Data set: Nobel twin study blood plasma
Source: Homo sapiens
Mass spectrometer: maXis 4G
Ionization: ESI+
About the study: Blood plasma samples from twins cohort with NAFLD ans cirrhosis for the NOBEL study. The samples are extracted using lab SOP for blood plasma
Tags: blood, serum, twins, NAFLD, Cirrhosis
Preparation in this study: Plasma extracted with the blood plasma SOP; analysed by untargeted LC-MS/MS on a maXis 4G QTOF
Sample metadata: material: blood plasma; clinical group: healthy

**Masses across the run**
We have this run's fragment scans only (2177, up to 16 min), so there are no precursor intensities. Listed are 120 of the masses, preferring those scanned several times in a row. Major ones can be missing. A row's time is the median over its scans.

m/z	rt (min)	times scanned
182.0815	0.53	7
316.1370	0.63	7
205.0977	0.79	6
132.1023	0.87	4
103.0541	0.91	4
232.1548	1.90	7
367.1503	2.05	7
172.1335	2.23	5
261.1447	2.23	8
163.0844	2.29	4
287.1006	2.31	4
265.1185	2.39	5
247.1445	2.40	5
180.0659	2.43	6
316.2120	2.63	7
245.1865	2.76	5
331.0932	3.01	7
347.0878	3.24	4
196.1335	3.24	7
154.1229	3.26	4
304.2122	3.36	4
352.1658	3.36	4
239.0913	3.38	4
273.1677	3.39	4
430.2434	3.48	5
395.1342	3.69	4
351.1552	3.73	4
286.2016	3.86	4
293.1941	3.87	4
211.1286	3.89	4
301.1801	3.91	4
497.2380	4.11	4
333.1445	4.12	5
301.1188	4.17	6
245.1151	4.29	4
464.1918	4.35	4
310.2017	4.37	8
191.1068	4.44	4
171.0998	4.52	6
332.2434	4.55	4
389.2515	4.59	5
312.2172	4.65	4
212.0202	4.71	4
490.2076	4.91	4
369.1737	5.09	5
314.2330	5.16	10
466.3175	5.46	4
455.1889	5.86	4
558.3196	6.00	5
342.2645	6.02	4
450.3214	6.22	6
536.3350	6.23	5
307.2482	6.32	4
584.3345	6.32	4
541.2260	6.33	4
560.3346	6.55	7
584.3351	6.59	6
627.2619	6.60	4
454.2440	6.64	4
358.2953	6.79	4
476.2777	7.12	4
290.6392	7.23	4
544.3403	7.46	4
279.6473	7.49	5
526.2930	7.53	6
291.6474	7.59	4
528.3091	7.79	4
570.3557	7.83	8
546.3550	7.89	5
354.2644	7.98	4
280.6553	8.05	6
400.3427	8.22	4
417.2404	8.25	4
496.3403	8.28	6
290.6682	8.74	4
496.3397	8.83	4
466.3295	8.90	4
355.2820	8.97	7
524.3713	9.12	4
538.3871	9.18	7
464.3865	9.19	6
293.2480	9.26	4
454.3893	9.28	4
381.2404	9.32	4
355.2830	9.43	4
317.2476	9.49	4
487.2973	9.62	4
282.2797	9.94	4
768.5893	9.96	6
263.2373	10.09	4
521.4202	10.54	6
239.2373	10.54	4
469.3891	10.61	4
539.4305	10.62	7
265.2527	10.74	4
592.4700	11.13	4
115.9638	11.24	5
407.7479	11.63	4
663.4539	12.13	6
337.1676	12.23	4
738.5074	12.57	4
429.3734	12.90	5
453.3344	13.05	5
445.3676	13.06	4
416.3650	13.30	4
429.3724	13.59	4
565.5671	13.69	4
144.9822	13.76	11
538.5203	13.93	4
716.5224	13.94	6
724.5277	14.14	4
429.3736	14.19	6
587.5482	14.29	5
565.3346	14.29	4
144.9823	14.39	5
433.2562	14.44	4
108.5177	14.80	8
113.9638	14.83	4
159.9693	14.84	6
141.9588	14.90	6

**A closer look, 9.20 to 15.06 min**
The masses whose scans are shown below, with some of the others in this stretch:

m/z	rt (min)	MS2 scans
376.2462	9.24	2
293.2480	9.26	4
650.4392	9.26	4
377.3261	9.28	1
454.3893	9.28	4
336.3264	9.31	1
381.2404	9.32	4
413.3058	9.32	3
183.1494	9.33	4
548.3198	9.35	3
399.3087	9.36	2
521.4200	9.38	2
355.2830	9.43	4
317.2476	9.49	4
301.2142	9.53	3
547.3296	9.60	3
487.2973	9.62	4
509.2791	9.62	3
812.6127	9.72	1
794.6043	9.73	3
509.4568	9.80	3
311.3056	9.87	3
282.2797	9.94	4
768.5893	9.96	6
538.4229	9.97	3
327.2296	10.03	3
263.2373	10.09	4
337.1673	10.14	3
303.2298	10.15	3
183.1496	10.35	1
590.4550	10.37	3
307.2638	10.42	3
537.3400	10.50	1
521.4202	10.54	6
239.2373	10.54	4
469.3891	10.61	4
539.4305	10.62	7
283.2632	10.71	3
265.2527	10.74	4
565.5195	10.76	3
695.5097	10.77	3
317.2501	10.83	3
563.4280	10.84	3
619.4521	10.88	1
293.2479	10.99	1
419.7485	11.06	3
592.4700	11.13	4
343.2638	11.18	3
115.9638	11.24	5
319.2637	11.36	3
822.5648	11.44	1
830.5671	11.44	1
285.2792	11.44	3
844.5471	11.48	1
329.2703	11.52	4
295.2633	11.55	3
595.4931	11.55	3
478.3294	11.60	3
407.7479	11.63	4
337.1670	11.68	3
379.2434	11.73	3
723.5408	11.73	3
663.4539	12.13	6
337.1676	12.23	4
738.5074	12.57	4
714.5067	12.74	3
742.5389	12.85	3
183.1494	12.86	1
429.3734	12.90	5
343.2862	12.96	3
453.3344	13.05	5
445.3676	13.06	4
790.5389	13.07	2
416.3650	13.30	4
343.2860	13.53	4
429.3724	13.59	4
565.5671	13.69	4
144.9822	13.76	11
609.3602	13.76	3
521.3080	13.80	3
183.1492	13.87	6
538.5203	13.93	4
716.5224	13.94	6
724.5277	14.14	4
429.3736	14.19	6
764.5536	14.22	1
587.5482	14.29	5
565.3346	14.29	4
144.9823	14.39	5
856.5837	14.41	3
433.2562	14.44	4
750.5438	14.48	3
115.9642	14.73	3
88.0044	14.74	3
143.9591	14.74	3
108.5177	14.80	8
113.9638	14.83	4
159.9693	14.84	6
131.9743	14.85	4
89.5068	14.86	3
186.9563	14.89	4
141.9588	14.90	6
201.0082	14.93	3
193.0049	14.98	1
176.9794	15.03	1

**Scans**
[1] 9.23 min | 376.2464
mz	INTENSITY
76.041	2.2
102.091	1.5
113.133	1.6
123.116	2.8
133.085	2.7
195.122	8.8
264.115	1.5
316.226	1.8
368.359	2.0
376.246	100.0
Losses from the precursor: C2H4O2 to 316.226.

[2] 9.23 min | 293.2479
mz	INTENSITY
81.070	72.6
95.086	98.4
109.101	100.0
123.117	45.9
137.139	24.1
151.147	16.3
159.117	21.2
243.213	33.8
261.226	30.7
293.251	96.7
Small ions: 123.117 C9H15+, 109.101 C8H13+, 95.086 C7H11+, 81.070 C6H9+. Formula candidates: C19H33O2+, score 0.47.

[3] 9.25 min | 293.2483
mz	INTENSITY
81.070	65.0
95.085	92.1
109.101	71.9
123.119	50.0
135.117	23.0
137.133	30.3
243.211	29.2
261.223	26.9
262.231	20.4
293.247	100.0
Ion formula C19H33O2+; adduct and structure open. This scan alone may not settle the call. Estimated probability 0.97.
Peaks: 81.070 C6H9+; 95.085 C7H11+; 109.101 C8H13+; 135.117 C10H15+; 137.133 C10H17+; 243.211 C18H27+; 293.247 C19H33O2+ (precursor)

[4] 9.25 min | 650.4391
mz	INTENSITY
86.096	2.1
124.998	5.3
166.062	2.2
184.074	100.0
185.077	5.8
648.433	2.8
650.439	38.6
Tentatively the lipid PC 25:1;O (C33H64NO9P, [M+H]+). Estimated probability 0.54.
Peaks: 184.074 C5H15NO4P+

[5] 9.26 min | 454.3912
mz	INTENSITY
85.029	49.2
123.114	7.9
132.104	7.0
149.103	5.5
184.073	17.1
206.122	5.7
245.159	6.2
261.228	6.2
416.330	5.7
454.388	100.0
Small ions: 85.029 C4H5O2+.

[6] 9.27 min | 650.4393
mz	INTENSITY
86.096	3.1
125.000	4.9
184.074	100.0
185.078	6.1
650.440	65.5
Tentatively the lipid PC 25:1;O (C33H64NO9P, [M+H]+). Estimated probability 0.54.
Peaks: 125.000 C2H6O4P+; 184.074 C5H15NO4P+; 650.440 C33H65NO9P+ (precursor)

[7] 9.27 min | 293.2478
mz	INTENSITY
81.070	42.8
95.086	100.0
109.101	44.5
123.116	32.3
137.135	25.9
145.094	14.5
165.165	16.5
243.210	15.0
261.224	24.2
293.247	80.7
Ion formula C19H33O2+; adduct and structure open. Estimated probability 1.00.
Peaks: 81.070 C6H9+; 95.086 C7H11+; 109.101 C8H13+; 123.116 C9H15+; 243.210 C18H27+; 293.247 C19H33O2+ (precursor)

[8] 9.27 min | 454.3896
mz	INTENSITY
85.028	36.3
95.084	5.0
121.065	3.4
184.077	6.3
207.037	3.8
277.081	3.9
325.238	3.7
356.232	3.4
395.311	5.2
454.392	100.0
Small ions: 121.065 C8H9O+, 85.028 C4H5O2+.

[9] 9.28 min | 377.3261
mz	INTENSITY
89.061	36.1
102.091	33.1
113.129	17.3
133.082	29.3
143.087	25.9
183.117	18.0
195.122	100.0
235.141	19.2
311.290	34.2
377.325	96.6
Ion formula probably C21H45O5+.

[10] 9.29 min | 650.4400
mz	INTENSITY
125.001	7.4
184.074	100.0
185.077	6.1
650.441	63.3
Tentatively the lipid PC 25:1;O (C33H64NO9P, [M+H]+). Estimated probability 0.54.
Peaks: 125.001 C2H6O4P+; 184.074 C5H15NO4P+; 650.441 C33H65NO9P+ (precursor)

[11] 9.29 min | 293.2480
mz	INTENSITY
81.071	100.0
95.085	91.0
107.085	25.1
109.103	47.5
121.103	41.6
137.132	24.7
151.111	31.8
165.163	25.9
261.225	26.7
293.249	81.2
Small ions: 137.132 C10H17+, 107.085 C8H11+.

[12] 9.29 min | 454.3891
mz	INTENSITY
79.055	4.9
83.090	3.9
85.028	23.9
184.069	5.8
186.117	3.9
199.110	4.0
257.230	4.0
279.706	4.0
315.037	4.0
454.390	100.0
Ion formula probably C27H52NO4+.

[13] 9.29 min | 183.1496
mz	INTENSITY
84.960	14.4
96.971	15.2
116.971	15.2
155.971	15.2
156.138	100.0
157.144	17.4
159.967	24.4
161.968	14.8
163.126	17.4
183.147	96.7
Losses from the precursor: HCN to 156.138. Small ions: 156.138 C9H18NO+.

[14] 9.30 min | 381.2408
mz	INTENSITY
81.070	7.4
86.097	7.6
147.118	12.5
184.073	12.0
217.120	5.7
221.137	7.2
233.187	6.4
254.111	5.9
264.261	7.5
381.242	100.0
Small ions: 86.097 C5H12N+, 81.070 C6H9+.

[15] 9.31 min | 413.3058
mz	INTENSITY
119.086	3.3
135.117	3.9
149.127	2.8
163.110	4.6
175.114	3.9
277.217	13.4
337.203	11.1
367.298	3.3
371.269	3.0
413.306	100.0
C27H41O3+; most likely C27H40O3 as [M+H]+. No structure assigned.

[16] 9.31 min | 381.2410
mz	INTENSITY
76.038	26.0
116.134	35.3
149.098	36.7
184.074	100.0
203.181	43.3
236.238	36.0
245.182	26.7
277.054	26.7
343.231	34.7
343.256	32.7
No confident match or formula.

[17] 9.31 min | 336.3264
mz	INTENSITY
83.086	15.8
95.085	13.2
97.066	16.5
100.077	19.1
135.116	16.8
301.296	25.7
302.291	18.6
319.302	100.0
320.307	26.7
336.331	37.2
Ion formula probably C22H42NO+. This spectrum alone may not be enough to confirm it.

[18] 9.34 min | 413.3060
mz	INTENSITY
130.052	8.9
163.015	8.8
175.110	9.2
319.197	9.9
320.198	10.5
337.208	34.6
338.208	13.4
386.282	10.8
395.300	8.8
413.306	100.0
Ion formula probably C27H41O3+. This scan alone may not settle the call.

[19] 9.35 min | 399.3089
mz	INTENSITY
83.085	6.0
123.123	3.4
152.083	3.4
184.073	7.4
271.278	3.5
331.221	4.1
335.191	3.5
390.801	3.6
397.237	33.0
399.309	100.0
Small ions: 83.085 C6H11+.

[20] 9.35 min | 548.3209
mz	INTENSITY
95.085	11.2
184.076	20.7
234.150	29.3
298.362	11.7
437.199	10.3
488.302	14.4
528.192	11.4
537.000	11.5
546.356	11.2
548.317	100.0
Unassigned.

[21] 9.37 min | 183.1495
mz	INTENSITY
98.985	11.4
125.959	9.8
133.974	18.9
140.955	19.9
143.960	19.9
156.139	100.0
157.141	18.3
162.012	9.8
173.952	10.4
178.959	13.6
Losses from the precursor: HCN to 156.139. Small ions: 156.139 C9H18NO+.

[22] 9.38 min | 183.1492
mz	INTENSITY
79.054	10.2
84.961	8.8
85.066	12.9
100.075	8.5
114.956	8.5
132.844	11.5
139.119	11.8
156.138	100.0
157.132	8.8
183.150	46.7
Ion formula probably C10H19N2O+. Estimated probability 0.61.
Peaks: 79.054 C6H7+; 85.066 C5H9O+ loss of C5H10N2; 156.138 C9H18NO+ loss of HCN; 183.150 C10H19N2O+ (precursor)

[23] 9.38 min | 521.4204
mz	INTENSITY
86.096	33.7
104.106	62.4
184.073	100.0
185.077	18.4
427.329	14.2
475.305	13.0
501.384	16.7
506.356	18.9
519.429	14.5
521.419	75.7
Small ions: 86.096 C5H12N+.

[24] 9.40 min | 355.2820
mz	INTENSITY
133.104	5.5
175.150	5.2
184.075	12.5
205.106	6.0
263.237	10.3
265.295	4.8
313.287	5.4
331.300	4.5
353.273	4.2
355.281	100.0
No confident match or formula.

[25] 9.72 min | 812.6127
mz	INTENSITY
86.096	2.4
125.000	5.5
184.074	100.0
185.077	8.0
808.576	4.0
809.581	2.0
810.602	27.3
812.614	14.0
[M+H]+ of PC 38:3, C46H86NO8P. Estimated probability 0.92.
Peaks: 125.000 C2H6O4P+; 184.074 C5H15NO4P+; 812.614 C46H87NO8P+ (precursor)

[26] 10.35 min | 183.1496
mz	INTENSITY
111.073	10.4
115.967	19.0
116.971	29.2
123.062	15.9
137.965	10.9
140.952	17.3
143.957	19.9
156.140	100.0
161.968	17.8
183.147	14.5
Losses from the precursor: HCN to 156.140.

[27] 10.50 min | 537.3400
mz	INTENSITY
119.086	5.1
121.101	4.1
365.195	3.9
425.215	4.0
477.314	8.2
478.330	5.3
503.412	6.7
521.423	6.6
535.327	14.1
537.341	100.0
No annotation.

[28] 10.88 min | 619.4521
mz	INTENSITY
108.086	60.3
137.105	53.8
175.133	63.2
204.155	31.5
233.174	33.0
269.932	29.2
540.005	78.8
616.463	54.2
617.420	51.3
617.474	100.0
Unassigned.

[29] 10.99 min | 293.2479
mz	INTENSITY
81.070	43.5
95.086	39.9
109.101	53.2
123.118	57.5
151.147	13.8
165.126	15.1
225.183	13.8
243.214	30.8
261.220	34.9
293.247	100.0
Ion formula C19H33O2+; adduct and structure open. Estimated probability 1.00. Class: Fatty Acyls.
Peaks: 81.070 C6H9+; 95.086 C7H11+; 109.101 C8H13+; 123.118 C9H15+; 261.220 C18H29O+ loss of CH4O; 293.247 C19H33O2+ (precursor)

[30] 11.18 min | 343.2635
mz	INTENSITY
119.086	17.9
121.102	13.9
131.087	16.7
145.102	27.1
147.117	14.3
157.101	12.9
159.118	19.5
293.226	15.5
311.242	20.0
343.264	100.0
Ion formula C23H35O2+; adduct and structure open. Estimated probability 0.98.
Peaks: 119.086 C9H11+; 121.102 C9H13+; 145.102 C11H13+; 147.117 C11H15+; 157.101 C12H13+; 159.118 C12H15+; 293.226 C22H29+; 343.264 C23H35O2+ (precursor)

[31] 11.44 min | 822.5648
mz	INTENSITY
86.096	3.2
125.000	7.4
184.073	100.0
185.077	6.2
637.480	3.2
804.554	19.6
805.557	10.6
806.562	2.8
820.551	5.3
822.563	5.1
Likely the lipid PC 38:6;O (C46H80NO9P, [M+H]+). Estimated probability 0.89.
Peaks: 125.000 C2H6O4P+; 184.073 C5H15NO4P+; 804.554 C46H79NO8P+ loss of H2O; 822.563 C46H81NO9P+ (precursor)

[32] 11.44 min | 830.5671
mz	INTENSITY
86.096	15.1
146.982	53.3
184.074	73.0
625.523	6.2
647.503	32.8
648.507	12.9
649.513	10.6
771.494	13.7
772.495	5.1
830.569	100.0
Ion formula C46H82NNaO8P+; adduct and structure open. Estimated probability 0.94. Class: Glycerophospholipids.
Peaks: 86.096 C5H12N+; 146.982 C2H5NaO4P+; 771.494 C43H73NaO8P+ loss of C3H9N; 830.569 C46H82NNaO8P+ (precursor)

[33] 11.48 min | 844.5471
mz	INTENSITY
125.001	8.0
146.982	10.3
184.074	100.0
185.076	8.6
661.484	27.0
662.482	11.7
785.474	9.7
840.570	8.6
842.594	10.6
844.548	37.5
Elutes with scan 31, and together they fit one molecule, C46H80NO9P, as [M+H]+ there and [M+Na]+ here. The ion is then C46H80NNaO9P+.
Peaks: 146.982 C2H5NaO4P+; 661.484 C43H65O5+; 785.474 C43H71NaO9P+ loss of C3H9N; 844.548 C46H80NNaO9P+ (precursor)

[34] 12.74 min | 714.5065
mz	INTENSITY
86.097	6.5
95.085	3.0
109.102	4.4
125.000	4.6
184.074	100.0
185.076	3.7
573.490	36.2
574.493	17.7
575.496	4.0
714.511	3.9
Ion formula C39H73NO8P+; adduct and structure open. Estimated probability 1.00. Class: Glycerophospholipids.
Peaks: 86.097 C5H12N+; 109.102 C8H13+; 125.000 C2H6O4P+; 184.074 C5H15NO4P+; 714.511 C39H73NO8P+ (precursor)

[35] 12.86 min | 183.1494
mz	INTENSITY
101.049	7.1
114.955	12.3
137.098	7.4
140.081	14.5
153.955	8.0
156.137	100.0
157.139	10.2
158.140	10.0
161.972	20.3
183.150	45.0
Losses from the precursor: HCN to 156.137.

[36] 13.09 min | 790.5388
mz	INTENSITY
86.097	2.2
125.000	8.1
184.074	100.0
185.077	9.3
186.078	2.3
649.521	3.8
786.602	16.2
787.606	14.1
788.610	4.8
Ion formula C45H77NO8P+; adduct and structure open. Estimated probability 0.99. Class: Glycerophospholipids.
Peaks: 125.000 C2H6O4P+; 184.074 C5H15NO4P+

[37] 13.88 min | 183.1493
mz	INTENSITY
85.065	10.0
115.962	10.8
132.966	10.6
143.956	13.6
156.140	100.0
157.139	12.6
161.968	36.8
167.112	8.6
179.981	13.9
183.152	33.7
Ion formula probably C10H19N2O+. This spectrum alone may not be enough to confirm it.

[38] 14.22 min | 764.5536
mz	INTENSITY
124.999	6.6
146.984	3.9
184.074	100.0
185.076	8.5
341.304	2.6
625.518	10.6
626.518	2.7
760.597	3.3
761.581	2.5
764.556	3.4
Ion formula probably C42H80NNaO7P+. Another ion of the same compound would help confirm this. Estimated probability 0.55.

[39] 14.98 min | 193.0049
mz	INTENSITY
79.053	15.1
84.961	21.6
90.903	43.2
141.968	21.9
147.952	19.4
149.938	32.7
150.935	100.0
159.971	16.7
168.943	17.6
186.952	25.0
Reads as inorganic or metal-containing ion. Estimated probability 0.65.

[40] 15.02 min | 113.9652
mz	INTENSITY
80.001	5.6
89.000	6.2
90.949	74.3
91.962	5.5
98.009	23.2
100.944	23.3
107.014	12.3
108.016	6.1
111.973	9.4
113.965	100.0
Reads as inorganic or metal-containing ion. Estimated probability 0.65.

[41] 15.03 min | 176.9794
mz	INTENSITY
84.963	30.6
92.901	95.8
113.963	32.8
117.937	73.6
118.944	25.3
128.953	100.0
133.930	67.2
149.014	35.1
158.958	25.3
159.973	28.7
Reads as inorganic or metal-containing ion. Estimated probability 0.65.

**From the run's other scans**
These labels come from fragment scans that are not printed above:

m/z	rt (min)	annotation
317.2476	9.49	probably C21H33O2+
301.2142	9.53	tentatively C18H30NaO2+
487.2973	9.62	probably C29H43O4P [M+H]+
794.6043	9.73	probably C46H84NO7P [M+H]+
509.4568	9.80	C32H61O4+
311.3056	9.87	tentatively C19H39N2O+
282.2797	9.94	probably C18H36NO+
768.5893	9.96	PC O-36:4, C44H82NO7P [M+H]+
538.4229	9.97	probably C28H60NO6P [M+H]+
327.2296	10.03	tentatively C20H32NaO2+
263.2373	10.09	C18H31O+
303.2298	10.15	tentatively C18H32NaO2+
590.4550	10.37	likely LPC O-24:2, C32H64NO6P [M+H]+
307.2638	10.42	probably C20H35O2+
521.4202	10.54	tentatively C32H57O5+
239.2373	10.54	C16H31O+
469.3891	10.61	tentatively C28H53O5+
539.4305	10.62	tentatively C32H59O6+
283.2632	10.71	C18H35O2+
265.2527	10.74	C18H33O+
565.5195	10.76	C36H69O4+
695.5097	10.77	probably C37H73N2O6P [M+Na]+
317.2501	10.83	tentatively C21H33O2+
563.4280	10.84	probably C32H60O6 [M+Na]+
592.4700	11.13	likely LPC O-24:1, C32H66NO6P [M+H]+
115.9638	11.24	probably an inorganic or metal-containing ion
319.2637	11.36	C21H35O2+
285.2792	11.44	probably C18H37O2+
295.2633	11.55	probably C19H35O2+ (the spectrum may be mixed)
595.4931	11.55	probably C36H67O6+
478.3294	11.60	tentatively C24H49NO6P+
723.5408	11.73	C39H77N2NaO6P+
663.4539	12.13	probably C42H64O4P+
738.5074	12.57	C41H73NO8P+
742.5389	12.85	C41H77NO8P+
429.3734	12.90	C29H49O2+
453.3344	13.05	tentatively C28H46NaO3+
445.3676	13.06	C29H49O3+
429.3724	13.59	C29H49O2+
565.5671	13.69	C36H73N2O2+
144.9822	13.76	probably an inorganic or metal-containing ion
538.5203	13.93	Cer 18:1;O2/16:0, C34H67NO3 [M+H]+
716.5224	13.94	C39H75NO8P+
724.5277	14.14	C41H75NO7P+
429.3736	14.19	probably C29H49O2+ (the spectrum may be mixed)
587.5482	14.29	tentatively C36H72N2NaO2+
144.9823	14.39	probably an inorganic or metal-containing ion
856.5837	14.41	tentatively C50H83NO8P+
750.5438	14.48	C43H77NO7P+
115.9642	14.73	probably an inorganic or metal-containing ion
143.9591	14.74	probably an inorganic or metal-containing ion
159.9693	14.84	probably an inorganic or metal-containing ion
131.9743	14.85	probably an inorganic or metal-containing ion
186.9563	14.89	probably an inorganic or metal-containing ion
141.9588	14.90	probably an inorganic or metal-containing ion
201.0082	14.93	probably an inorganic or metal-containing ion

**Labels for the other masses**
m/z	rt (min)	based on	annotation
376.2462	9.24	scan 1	unassigned
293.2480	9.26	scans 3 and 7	probably C19H33O2+
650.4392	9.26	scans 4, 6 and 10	tentatively PC 25:1;O, C33H64NO9P [M+H]+
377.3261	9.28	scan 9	tentatively C21H45O5+
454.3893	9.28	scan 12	tentatively C27H52NO4+
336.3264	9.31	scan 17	tentatively C22H42NO+
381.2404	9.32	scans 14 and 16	unassigned
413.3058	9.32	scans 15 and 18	probably C27H40O3 [M+H]+
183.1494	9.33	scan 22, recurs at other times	tentatively C10H19N2O+ (perhaps background, or a peak's tail)
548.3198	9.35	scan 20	unassigned
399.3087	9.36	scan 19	unassigned
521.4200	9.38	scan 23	unassigned
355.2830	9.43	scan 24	unassigned
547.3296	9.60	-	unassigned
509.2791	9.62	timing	probably [M+Na]+ of the molecule that gives 487.2973 (C29H43O4P)
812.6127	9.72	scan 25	PC 38:3, C46H86NO8P [M+H]+
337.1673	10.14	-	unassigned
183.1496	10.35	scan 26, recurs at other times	unassigned (perhaps background, or a peak's tail)
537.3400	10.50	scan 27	unassigned
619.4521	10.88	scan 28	unassigned
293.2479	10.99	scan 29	C19H33O2+
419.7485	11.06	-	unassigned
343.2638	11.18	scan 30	C23H35O2+
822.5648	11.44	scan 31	likely PC 38:6;O, C46H80NO9P [M+H]+
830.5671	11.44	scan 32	C46H82NNaO8P+
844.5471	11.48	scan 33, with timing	probably [M+Na]+ of the molecule that gives 822.5648 (likely PC 38:6;O)
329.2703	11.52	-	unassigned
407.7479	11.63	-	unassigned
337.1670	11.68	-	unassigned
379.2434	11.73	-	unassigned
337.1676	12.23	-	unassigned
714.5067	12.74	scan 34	C39H73NO8P+
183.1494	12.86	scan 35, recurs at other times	unassigned (perhaps background, or a peak's tail)
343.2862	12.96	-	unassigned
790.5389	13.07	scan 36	C45H77NO8P+
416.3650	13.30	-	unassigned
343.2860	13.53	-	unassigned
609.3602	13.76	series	probably a PEG-type polymer or detergent, one of a series 44.026 Da apart in neutral mass
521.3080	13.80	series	probably a PEG-type polymer or detergent, one of a series 44.026 Da apart in neutral mass
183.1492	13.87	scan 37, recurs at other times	tentatively C10H19N2O+ (perhaps background, or a peak's tail)
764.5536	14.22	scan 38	tentatively C42H80NNaO7P+
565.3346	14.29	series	probably a PEG-type polymer or detergent, one of a series 44.026 Da apart in neutral mass
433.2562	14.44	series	probably a PEG-type polymer or detergent, one of a series 44.026 Da apart in neutral mass
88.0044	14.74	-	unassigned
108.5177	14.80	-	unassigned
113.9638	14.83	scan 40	probably an inorganic or metal-containing ion
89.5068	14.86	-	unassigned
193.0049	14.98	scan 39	probably an inorganic or metal-containing ion
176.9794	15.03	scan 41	probably an inorganic or metal-containing ion

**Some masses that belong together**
- At 9.62 min, 2 masses probably come from one molecule, C29H43O4P: 487.2973 [M+H]+ and 509.2791 [M+Na]+.
- At 11.44 min, 2 masses probably come from one molecule, likely PC 38:6;O (C46H80NO9P): 822.5648 [M+H]+ and 844.5471 [M+Na]+.